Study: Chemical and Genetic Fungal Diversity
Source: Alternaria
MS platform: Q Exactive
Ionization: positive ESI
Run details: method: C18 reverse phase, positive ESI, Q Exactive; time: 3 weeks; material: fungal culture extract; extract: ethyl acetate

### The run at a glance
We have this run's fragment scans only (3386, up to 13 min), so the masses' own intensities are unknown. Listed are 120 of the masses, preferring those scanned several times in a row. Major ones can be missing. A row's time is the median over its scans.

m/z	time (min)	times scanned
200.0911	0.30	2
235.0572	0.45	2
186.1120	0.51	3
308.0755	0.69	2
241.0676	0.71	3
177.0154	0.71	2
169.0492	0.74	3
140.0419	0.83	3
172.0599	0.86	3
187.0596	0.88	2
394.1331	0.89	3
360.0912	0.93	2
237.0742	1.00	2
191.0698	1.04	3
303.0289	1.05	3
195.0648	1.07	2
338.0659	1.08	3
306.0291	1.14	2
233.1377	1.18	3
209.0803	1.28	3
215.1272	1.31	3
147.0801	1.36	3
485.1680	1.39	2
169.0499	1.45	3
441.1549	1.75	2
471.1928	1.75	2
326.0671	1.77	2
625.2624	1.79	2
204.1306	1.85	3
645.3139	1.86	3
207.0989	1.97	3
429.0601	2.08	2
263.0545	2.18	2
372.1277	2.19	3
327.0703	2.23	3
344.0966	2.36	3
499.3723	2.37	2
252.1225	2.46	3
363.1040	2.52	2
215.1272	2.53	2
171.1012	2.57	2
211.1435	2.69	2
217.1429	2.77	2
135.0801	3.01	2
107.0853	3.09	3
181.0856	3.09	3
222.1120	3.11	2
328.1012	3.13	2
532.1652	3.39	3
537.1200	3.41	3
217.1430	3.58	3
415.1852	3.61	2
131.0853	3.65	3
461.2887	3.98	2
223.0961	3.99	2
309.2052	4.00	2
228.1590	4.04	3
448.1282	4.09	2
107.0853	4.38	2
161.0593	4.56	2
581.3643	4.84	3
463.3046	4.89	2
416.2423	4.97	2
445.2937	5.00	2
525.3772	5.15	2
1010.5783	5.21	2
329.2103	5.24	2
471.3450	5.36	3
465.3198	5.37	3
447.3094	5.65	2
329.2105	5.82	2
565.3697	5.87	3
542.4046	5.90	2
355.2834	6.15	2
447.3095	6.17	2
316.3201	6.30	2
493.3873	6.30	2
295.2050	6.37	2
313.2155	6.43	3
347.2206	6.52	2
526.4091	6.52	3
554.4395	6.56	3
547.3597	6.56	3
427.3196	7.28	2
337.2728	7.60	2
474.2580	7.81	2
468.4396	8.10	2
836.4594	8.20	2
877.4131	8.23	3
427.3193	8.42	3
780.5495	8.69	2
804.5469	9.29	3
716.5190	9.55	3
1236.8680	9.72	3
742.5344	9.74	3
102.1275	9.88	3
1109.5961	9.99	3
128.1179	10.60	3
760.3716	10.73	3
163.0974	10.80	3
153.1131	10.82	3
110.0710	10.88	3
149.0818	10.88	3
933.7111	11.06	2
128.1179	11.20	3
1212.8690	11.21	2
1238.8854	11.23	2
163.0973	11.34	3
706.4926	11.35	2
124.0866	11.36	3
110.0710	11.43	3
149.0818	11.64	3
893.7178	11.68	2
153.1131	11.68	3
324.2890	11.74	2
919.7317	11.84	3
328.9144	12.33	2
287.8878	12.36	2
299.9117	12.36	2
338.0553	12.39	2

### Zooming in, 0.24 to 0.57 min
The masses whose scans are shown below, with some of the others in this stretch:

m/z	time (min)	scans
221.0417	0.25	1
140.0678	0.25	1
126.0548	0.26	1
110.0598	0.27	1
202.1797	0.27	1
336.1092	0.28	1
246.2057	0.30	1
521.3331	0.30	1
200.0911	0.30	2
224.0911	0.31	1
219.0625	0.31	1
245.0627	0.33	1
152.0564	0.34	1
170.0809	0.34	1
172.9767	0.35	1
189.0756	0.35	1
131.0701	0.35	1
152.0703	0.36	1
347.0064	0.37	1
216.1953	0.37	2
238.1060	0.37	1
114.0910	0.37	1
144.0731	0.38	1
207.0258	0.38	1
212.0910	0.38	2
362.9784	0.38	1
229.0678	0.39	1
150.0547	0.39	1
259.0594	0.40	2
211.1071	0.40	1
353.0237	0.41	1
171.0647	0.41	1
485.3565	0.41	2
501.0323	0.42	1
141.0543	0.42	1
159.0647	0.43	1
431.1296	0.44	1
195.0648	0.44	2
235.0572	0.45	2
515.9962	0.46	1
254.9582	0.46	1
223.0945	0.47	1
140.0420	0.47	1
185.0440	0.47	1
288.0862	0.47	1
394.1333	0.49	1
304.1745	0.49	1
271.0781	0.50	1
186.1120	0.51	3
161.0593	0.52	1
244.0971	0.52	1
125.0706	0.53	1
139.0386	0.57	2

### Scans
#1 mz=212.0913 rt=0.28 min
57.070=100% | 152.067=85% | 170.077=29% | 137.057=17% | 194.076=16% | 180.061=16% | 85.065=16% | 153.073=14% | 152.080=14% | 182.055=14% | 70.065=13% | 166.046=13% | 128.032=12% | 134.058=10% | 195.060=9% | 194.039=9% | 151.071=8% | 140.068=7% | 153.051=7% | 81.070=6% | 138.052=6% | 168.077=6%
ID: Fragments with one fitting formula: 168.077 C7H10N3O2+, 85.065 C5H9O+, 81.070 C6H9+, 70.065 C4H8N+, 57.070 C4H9+. No formula scored well. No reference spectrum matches.

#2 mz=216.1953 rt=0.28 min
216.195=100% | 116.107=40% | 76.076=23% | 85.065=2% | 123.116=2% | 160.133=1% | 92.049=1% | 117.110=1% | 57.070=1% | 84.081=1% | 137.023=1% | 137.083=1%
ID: Level 3: related to the [M+H]+ ion of 4-Hydroxy-1-(2-hydroxyethyl)-2,2,6,6-tetramethylpiperidine, CC1(C)CC(O)CC(C)(C)N1CCO, with +CH2 (+14.0157 Da). That gives C12H25NO2 ([M+H]+). The scaffold is a hypothesis.
Peaks: m/z 57.070 C4H9+ loss of C8H17NO2; m/z 76.076 C3H10NO+ loss of C9H16O; m/z 84.081 C5H10N+ loss of C7H16O2; m/z 85.065 C5H9O+ loss of C7H17NO; m/z 116.107 C6H14NO+ loss of C6H12O; m/z 123.116 C9H15+; m/z 216.195 C12H26NO2+ (precursor)

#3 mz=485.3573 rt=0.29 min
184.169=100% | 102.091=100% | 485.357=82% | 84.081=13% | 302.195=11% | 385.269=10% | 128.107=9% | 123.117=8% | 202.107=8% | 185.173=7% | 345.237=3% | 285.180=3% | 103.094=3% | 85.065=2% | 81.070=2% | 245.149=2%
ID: Ion C26H49N2O6+, likely [M+H]+ of C26H48N2O6; structure open. Likely class: Piperidines.
Peaks: m/z 84.081 C5H10N+; m/z 102.091 C5H12NO+; m/z 123.117 C9H15+; m/z 128.107 C7H14NO+; m/z 184.169 C11H22NO+; m/z 202.107 C9H16NO4+; m/z 302.195 C15H28NO5+ loss of C11H21NO; m/z 385.269 C20H37N2O5+ loss of C6H12O; m/z 485.357 C26H49N2O6+ (precursor)
Chance of each structure for C26H48N2O6 [M+H]+: CC1(C)CC(OC(=O)CCC(=O)OC2CC(C)(C)N(CCO)C(C)(C)C2)CC(C)(C)N1CCO: 0.49; CCON1C(C)(C)CC(OC(=O)CCC(=O)OC2CC(C)(C)N(OCC)C(C)(C)C2)CC1(C)C: 0.05; not listed: 0.46

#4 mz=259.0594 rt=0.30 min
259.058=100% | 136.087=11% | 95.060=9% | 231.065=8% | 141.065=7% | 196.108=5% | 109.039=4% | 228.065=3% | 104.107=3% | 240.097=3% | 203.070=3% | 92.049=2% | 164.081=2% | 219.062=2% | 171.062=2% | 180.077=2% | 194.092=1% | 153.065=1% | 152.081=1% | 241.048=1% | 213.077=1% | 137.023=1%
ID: Composition C14H11O5+; not identified further. A better scan would help confirm this.

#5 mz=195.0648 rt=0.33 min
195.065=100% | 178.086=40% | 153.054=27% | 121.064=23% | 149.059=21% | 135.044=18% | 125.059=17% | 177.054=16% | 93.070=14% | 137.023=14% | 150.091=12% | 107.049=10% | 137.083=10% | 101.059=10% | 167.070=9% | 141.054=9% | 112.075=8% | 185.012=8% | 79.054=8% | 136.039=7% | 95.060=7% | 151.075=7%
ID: Ion C10H11O4+, likely [M+H]+ of C10H10O4; structure open.
Peaks: m/z 79.054 C6H7+ loss of C4H4O4; m/z 93.070 C7H9+ loss of C3H2O4; m/z 107.049 C7H7O+ loss of C3H4O3; m/z 121.064 C8H9O+ loss of C2H2O3; m/z 125.059 C7H9O2+ loss of C3H2O2; m/z 135.044 C8H7O2+ loss of C2H4O2; m/z 137.023 C7H5O3+ loss of C3H6O; m/z 141.054 C7H9O3+ loss of C3H2O; m/z 149.059 C9H9O2+ loss of CH2O2; m/z 151.075 C9H11O2+ loss of CO2; m/z 153.054 C8H9O3+ loss of C2H2O; m/z 167.070 C9H11O3+ loss of CO; m/z 177.054 C10H9O3+ loss of H2O; m/z 195.065 C10H11O4+ (precursor)
Chance of each structure for C10H10O4 [M+H]+: Piperonyl acetate, CC(=O)OCc1ccc2c(c1)OCO2: 0.10; 3,3a,5,6,7,8b-hexahydrofuro[3,2-b][1]benzofuran-2,8-dione, O=C1CC2OC3=C(C(=O)CCC3)C2O1: 0.03; not listed: 0.87

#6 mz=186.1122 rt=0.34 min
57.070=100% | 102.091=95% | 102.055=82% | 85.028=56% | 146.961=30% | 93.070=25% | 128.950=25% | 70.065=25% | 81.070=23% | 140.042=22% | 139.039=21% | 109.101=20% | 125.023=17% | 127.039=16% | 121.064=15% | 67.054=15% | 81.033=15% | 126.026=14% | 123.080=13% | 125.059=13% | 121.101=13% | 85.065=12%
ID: Ion C9H16NO3+, likely [M+H]+ of C9H15NO3; structure open.
Peaks: m/z 57.070 C4H9+ loss of C5H7NO3; m/z 67.054 C5H7+ loss of C4H9NO3; m/z 70.065 C4H8N+ loss of C5H8O3; m/z 81.033 C5H5O+ loss of C4H11NO2; m/z 81.070 C6H9+ loss of C3H7NO3; m/z 85.028 C4H5O2+ loss of C5H11NO; m/z 85.065 C5H9O+ loss of C4H7NO2; m/z 93.070 C7H9+ loss of C2H7NO3; m/z 102.055 C4H8NO2+ loss of C5H8O; m/z 102.091 C5H12NO+ loss of C4H4O2; m/z 109.101 C8H13+ loss of CH3NO3; m/z 121.064 C8H9O+; m/z 123.080 C8H11O+ loss of CH5NO2; m/z 125.059 C7H9O2+ loss of C2H7NO; m/z 127.039 C6H7O3+ loss of C3H9N
Chance of each structure for C9H15NO3 [M+H]+: CC(=O)CC(=O)NC(=O)CC(C)C (in silico): 0.07; 2-methyl-N-(3-oxobutanoyl)butanamide, CCC(C)C(=O)NC(=O)CC(C)=O: 0.06; N-(3-oxobutanoyl)pentanamide, CCCCC(=O)NC(=O)CC(C)=O: 0.04; not listed: 0.83

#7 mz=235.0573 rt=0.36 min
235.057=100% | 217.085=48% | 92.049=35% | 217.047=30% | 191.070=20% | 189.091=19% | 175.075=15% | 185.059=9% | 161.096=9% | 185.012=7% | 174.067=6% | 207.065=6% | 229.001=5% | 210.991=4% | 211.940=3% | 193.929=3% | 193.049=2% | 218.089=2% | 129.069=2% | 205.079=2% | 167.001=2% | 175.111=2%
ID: Tentative composition C10H12NaO5+. Another ion of the same compound would help confirm this.

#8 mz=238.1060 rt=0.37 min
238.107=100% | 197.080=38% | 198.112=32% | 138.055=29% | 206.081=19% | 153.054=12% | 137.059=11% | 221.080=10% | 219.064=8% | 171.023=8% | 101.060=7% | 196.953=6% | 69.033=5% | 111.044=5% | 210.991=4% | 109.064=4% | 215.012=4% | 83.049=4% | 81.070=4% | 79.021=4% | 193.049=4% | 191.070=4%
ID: Composition C12H16NO4+; not identified further. A better scan would help confirm this.
Peaks: m/z 69.033 C4H5O+ loss of C8H11NO3; m/z 81.070 C6H9+ loss of C6H7NO4; m/z 83.049 C5H7O+ loss of C7H9NO3; m/z 101.060 C5H9O2+ loss of C7H7NO2; m/z 109.064 C7H9O+ loss of C5H7NO3; m/z 111.044 C6H7O2+ loss of C6H9NO2; m/z 137.059 C8H9O2+ loss of C4H7NO2; m/z 138.055 C7H8NO2+ loss of C5H8O2; m/z 153.054 C8H9O3+ loss of C4H7NO; m/z 191.070 C11H11O3+ loss of CH5NO; m/z 193.049 C10H9O4+ loss of C2H7N; m/z 197.080 C10H13O4+ loss of C2H3N; m/z 206.081 C11H12NO3+ loss of CH4O; m/z 221.080 C12H13O4+ loss of NH3; m/z 238.107 C12H16NO4+ (precursor)

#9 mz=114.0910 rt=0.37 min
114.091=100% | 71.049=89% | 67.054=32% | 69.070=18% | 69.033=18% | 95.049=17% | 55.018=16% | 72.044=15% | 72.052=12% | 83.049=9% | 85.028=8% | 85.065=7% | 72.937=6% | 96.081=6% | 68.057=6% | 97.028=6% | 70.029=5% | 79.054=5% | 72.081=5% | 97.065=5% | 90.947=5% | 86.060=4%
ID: Composition C6H12NO+; not identified further.
Peaks: m/z 55.018 C3H3O+ loss of C3H9N; m/z 67.054 C5H7+ loss of CH5NO; m/z 69.033 C4H5O+ loss of C2H7N; m/z 69.070 C5H9+ loss of CH3NO; m/z 70.029 C3H4NO+ loss of C3H8; m/z 71.049 C4H7O+ loss of C2H5N; m/z 72.044 C3H6NO+ loss of C3H6; m/z 72.081 C4H10N+ loss of C2H2O; m/z 79.054 C6H7+ loss of H2O + NH3; m/z 83.049 C5H7O+ loss of CH5N; m/z 85.065 C5H9O+ loss of CH3N; m/z 86.060 C4H8NO+ loss of C2H4; m/z 96.081 C6H10N+ loss of H2O; m/z 97.065 C6H9O+ loss of NH3; m/z 114.091 C6H12NO+ (precursor)
Chance of each structure for C6H11NO [M+H]+: Caprolactam, OC1=NCCCCC1: 0.33; not listed: 0.67

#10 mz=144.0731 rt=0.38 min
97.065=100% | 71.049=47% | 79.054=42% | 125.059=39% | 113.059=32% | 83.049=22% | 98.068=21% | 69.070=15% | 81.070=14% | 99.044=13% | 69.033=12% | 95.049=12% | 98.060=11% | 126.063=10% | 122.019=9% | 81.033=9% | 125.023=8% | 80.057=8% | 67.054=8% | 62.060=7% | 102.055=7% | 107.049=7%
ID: Ion C7H11O3+, likely [M+H]+ of C7H10O3; structure open. What was isolated is the M+1 isotope of that ion.

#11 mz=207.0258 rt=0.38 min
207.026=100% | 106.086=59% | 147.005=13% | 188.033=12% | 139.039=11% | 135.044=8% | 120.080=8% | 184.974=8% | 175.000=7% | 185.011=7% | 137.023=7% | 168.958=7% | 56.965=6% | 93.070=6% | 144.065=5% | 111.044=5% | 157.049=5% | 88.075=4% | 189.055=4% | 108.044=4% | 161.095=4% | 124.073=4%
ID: Neutral losses: CH4O to 175.000, C2H4O2 to 147.005. Fragments with one fitting formula: 139.039 C7H7O3+, 111.044 C6H7O2+. No formula scored well. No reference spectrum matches.

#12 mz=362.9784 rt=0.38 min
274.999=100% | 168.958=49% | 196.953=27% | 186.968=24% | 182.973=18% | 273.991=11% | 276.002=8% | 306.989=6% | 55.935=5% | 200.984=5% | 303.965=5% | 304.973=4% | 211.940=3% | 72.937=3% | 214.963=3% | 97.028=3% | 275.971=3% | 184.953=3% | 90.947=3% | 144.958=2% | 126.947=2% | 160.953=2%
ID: Likely inorganic or metal-containing ion.

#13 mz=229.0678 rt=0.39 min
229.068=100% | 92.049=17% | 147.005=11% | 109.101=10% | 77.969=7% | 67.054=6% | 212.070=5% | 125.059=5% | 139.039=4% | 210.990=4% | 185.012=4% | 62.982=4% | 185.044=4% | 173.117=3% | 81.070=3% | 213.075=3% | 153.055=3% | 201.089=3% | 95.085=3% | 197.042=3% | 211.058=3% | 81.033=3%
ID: Neutral losses: H2O to 211.058, CH4O to 197.042. Fragments with one fitting formula: 92.049 C6H6N+, 67.054 C5H7+. No formula scored well. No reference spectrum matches.

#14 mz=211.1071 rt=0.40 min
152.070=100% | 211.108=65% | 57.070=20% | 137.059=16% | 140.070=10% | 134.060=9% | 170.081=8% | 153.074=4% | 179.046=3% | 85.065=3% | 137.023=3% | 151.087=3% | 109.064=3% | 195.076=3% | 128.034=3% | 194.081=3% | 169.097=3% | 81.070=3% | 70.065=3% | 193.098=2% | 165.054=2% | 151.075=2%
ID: Composition C10H15N2O3+; not identified further.
Peaks: m/z 57.070 C4H9+ loss of C6H6N2O3; m/z 134.060 C8H8NO+ loss of C2H7NO2; m/z 137.059 C8H9O2+ loss of C2H6N2O; m/z 140.070 C7H10NO2+ loss of C3H5NO; m/z 152.070 C8H10NO2+ loss of C2H5NO; m/z 170.081 C8H12NO3+ loss of C2H3N; m/z 211.108 C10H15N2O3+ (precursor)
Chance of each structure for C10H14N2O3 [M+H]+: CC(=O)NCc1c(CO)cnc(C)c1O: 0.14; CC(=O)NCc1c(O)c(=O)cc(C)n1C: 0.05; not listed: 0.81

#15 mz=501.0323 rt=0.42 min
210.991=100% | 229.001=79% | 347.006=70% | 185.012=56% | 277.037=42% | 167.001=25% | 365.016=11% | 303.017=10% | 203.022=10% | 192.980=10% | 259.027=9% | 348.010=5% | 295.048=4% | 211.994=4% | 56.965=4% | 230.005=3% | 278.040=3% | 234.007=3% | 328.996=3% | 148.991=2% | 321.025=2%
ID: Candidate ion formulas, none certain: C19H17O14S+ 0.22. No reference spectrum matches.

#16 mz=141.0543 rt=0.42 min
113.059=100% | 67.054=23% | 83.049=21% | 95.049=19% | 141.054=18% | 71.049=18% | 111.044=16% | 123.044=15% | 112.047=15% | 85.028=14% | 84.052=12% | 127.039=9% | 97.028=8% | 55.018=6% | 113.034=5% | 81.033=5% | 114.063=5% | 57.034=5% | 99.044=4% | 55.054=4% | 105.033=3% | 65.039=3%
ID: Composition C7H9O3+; not identified further.
Peaks: m/z 55.018 C3H3O+ loss of C4H6O2; m/z 57.034 C3H5O+ loss of C4H4O2; m/z 67.054 C5H7+ loss of C2H2O3; m/z 71.049 C4H7O+ loss of C3H2O2; m/z 81.033 C5H5O+ loss of C2H4O2; m/z 83.049 C5H7O+ loss of C2H2O2; m/z 85.028 C4H5O2+ loss of C3H4O; m/z 95.049 C6H7O+ loss of CH2O2; m/z 97.028 C5H5O2+ loss of C2H4O; m/z 111.044 C6H7O2+ loss of CH2O; m/z 113.059 C6H9O2+ loss of CO; m/z 123.044 C7H7O2+ loss of H2O; m/z 127.039 C6H7O3+ loss of CH2; m/z 141.054 C7H9O3+ (precursor)

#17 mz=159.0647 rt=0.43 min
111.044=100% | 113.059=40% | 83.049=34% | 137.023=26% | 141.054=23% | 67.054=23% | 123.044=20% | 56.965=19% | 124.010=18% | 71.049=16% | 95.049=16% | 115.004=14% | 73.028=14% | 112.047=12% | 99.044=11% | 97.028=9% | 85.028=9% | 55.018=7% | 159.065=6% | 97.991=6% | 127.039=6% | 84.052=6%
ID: Ion C7H11O4+, likely [M+H]+ of C7H10O4; structure open.
Peaks: m/z 55.018 C3H3O+ loss of C4H8O3; m/z 67.054 C5H7+ loss of C2H4O4; m/z 71.049 C4H7O+ loss of C3H4O3; m/z 73.028 C3H5O2+ loss of C4H6O2; m/z 83.049 C5H7O+ loss of C2H4O3; m/z 85.028 C4H5O2+ loss of C3H6O2; m/z 95.049 C6H7O+ loss of CH2O2 + H2O; m/z 97.028 C5H5O2+ loss of C2H6O2; m/z 99.044 C5H7O2+ loss of C2H4O2; m/z 111.044 C6H7O2+ loss of CH4O2; m/z 113.059 C6H9O2+ loss of CH2O2; m/z 123.044 C7H7O2+ loss of 2 H2O; m/z 127.039 C6H7O3+ loss of CH4O; m/z 141.054 C7H9O3+ loss of H2O; m/z 159.065 C7H11O4+ (precursor)

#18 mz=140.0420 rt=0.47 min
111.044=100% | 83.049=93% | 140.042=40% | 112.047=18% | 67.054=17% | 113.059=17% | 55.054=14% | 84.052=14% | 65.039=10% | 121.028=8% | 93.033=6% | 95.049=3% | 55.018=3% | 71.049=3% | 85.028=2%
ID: Composition C7H7O3+; not identified further. What was isolated is the M+1 isotope of that ion.

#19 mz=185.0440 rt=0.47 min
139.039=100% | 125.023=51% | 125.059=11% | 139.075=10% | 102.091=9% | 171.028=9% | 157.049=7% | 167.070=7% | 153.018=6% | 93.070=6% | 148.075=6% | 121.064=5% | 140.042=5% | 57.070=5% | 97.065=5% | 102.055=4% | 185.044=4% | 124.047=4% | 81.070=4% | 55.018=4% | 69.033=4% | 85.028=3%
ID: Ion C8H9O5+, likely [M+H]+ of C8H8O5; structure open.
Peaks: m/z 97.065 C6H9O+ loss of C2O4; m/z 125.023 C6H5O3+ loss of C2H4O2; m/z 139.039 C7H7O3+ loss of CH2O2; m/z 153.018 C7H5O4+ loss of CH4O; m/z 157.049 C7H9O4+ loss of CO; m/z 171.028 C7H7O5+ loss of CH2; m/z 185.044 C8H9O5+ (precursor)

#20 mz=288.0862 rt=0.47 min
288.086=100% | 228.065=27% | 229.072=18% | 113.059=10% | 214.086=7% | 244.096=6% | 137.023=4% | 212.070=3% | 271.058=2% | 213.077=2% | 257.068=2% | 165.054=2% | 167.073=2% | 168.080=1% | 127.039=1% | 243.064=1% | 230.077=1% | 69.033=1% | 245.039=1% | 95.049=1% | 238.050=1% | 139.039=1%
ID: Composition C15H14NO5+; not identified further.
Peaks: m/z 113.059 C6H9O2+ loss of C9H5NO3; m/z 127.039 C6H7O3+ loss of C9H7NO2; m/z 137.023 C7H5O3+ loss of C8H9NO2; m/z 165.054 C9H9O3+ loss of C6H5NO2; m/z 168.080 C12H10N+ loss of C3H4O5; m/z 212.070 C13H10NO2+ loss of C2H4O3; m/z 214.086 C13H12NO2+ loss of C2H2O3; m/z 228.065 C13H10NO3+ loss of C2H4O2; m/z 229.072 C13H11NO3+•; m/z 243.064 C14H11O4+ loss of CH3NO; m/z 244.096 C14H14NO3+ loss of CO2; m/z 288.086 C15H14NO5+ (precursor)

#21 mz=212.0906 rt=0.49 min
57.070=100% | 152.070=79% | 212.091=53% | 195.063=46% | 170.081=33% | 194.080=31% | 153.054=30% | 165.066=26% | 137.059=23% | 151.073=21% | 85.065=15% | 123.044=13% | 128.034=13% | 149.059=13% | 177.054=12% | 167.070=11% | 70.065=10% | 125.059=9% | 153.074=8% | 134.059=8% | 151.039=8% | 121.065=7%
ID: Composition C10H14NO4+; not identified further.
Peaks: m/z 57.070 C4H9+ loss of C6H5NO4; m/z 70.065 C4H8N+ loss of C6H6O4; m/z 85.065 C5H9O+ loss of C5H5NO3; m/z 121.065 C8H9O+ loss of C2H5NO3; m/z 123.044 C7H7O2+ loss of C3H7NO2; m/z 125.059 C7H9O2+ loss of C3H5NO2; m/z 128.034 C5H6NO3+ loss of C5H8O; m/z 134.059 C8H8NO+ loss of C2H6O3; m/z 137.059 C8H9O2+ loss of C2H5NO2; m/z 149.059 C9H9O2+ loss of CH5NO2; m/z 151.039 C8H7O3+ loss of C2H7NO; m/z 152.070 C8H10NO2+ loss of C2H4O2; m/z 153.054 C8H9O3+ loss of C2H5NO; m/z 167.070 C9H11O3+ loss of CH3NO; m/z 170.081 C8H12NO3+ loss of C2H2O; m/z 177.054 C10H9O3+ loss of H2O + NH3; m/z 194.080 C10H12NO3+ loss of H2O; m/z 212.091 C10H14NO4+ (precursor)

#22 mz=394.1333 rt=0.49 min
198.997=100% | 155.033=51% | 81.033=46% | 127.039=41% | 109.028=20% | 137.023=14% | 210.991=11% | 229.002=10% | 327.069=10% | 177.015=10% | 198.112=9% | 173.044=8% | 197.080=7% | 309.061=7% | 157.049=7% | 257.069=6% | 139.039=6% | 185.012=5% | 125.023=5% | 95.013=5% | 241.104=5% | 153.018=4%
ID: Ion C15H24NO11+, likely [M+NH4]+ of C15H20O11; structure open.
Peaks: m/z 81.033 C5H5O+; m/z 95.013 C5H3O2+; m/z 109.028 C6H5O2+; m/z 125.023 C6H5O3+; m/z 127.039 C6H7O3+; m/z 137.023 C7H5O3+; m/z 139.039 C7H7O3+; m/z 153.018 C7H5O4+; m/z 155.033 C7H7O4+; m/z 157.049 C7H9O4+; m/z 173.044 C7H9O5+; m/z 197.080 C10H13O4+ loss of C5H11NO7; m/z 198.112 C10H16NO3+ loss of C5H8O8; m/z 309.061 C14H13O8+; m/z 327.069 C14H15O9+

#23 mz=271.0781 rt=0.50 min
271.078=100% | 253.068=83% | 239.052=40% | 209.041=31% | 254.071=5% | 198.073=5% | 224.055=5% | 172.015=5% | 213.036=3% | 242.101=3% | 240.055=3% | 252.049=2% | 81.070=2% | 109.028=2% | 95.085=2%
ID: Ion C10H16NaO7+, likely [M+Na]+ of C10H16O7; structure open.
Peaks: m/z 209.041 C8H10NaO5+ loss of C2H6O2; m/z 239.052 C9H12NaO6+ loss of CH4O; m/z 253.068 C10H14NaO6+ loss of H2O; m/z 271.078 C10H16NaO7+ (precursor)

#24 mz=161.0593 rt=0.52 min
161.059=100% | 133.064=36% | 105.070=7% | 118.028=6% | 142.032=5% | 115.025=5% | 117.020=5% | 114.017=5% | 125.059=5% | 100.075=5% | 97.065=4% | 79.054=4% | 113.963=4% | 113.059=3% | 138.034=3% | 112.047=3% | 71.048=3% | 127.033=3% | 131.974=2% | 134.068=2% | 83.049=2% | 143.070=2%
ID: Composition C10H9O2+; not identified further.
Peaks: m/z 79.054 C6H7+ loss of C4H2O2; m/z 105.070 C8H9+ loss of C2O2; m/z 133.064 C9H9O+ loss of CO; m/z 161.059 C10H9O2+ (precursor)

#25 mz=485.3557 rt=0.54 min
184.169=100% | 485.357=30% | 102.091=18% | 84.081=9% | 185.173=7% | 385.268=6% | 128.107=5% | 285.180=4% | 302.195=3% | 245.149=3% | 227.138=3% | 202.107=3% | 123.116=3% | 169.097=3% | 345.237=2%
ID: Tentative composition C26H49N2O6+.
Peaks: m/z 84.081 C5H10N+; m/z 102.091 C5H12NO+; m/z 128.107 C7H14NO+; m/z 184.169 C11H22NO+; m/z 285.180 C14H25N2O4+; m/z 385.268 C20H37N2O5+ loss of C6H12O; m/z 485.357 C26H49N2O6+ (precursor)
Chance of each structure for C26H48N2O6 [M+H]+: CC1(C)CC(O)CC(C)(C)N1CCOC(=O)CCC(=O)OCCN1C(C)(C)CC(O)CC1(C)C (in silico): 0.16; not listed: 0.84

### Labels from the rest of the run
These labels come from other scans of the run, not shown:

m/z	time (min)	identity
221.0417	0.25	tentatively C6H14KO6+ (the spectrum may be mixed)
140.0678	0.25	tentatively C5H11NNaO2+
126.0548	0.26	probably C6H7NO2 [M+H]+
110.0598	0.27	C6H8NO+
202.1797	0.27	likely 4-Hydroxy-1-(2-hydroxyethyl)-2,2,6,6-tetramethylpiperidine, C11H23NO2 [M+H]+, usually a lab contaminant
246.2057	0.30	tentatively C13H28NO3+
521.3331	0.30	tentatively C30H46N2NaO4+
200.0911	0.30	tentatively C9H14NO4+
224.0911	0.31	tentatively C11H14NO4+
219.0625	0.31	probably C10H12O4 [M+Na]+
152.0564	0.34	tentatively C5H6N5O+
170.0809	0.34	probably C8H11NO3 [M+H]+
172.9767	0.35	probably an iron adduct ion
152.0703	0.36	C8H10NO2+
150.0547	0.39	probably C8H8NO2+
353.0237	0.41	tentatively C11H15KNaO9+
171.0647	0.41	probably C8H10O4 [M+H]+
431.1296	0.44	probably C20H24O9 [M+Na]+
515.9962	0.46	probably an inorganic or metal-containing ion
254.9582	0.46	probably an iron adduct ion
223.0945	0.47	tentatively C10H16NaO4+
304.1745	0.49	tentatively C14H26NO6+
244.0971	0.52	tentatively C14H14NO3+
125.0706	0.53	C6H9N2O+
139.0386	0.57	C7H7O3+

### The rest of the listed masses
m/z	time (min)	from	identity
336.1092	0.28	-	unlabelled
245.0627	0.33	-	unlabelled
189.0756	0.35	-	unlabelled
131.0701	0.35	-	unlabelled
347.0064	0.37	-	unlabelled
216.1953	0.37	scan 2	probably C12H25NO2 [M+H]+
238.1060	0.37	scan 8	probably C12H16NO4+
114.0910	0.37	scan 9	C6H12NO+
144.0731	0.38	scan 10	perhaps an isotope peak of C7H11O3+
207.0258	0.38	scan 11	unlabelled
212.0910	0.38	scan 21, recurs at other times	C10H14NO4+ (perhaps background, or a peak's tail)
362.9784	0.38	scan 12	probably an inorganic or metal-containing ion
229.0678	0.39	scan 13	unlabelled
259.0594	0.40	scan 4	probably C14H11O5+
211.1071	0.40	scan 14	C10H15N2O3+
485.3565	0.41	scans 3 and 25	probably C26H48N2O6 [M+H]+
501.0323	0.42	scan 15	unlabelled
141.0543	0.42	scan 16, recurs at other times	C7H9O3+ (perhaps background, or a peak's tail)
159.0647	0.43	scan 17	probably C7H10O4 [M+H]+
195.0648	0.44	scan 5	probably C10H10O4 [M+H]+
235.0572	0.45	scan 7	tentatively C10H12NaO5+
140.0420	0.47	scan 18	perhaps an isotope peak of C7H7O3+
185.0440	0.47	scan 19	probably C8H8O5 [M+H]+
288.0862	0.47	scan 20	C15H14NO5+
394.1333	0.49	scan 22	probably C15H20O11 [M+NH4]+
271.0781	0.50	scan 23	probably C10H16O7 [M+Na]+
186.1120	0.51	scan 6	probably C9H15NO3 [M+H]+
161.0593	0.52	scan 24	C10H9O2+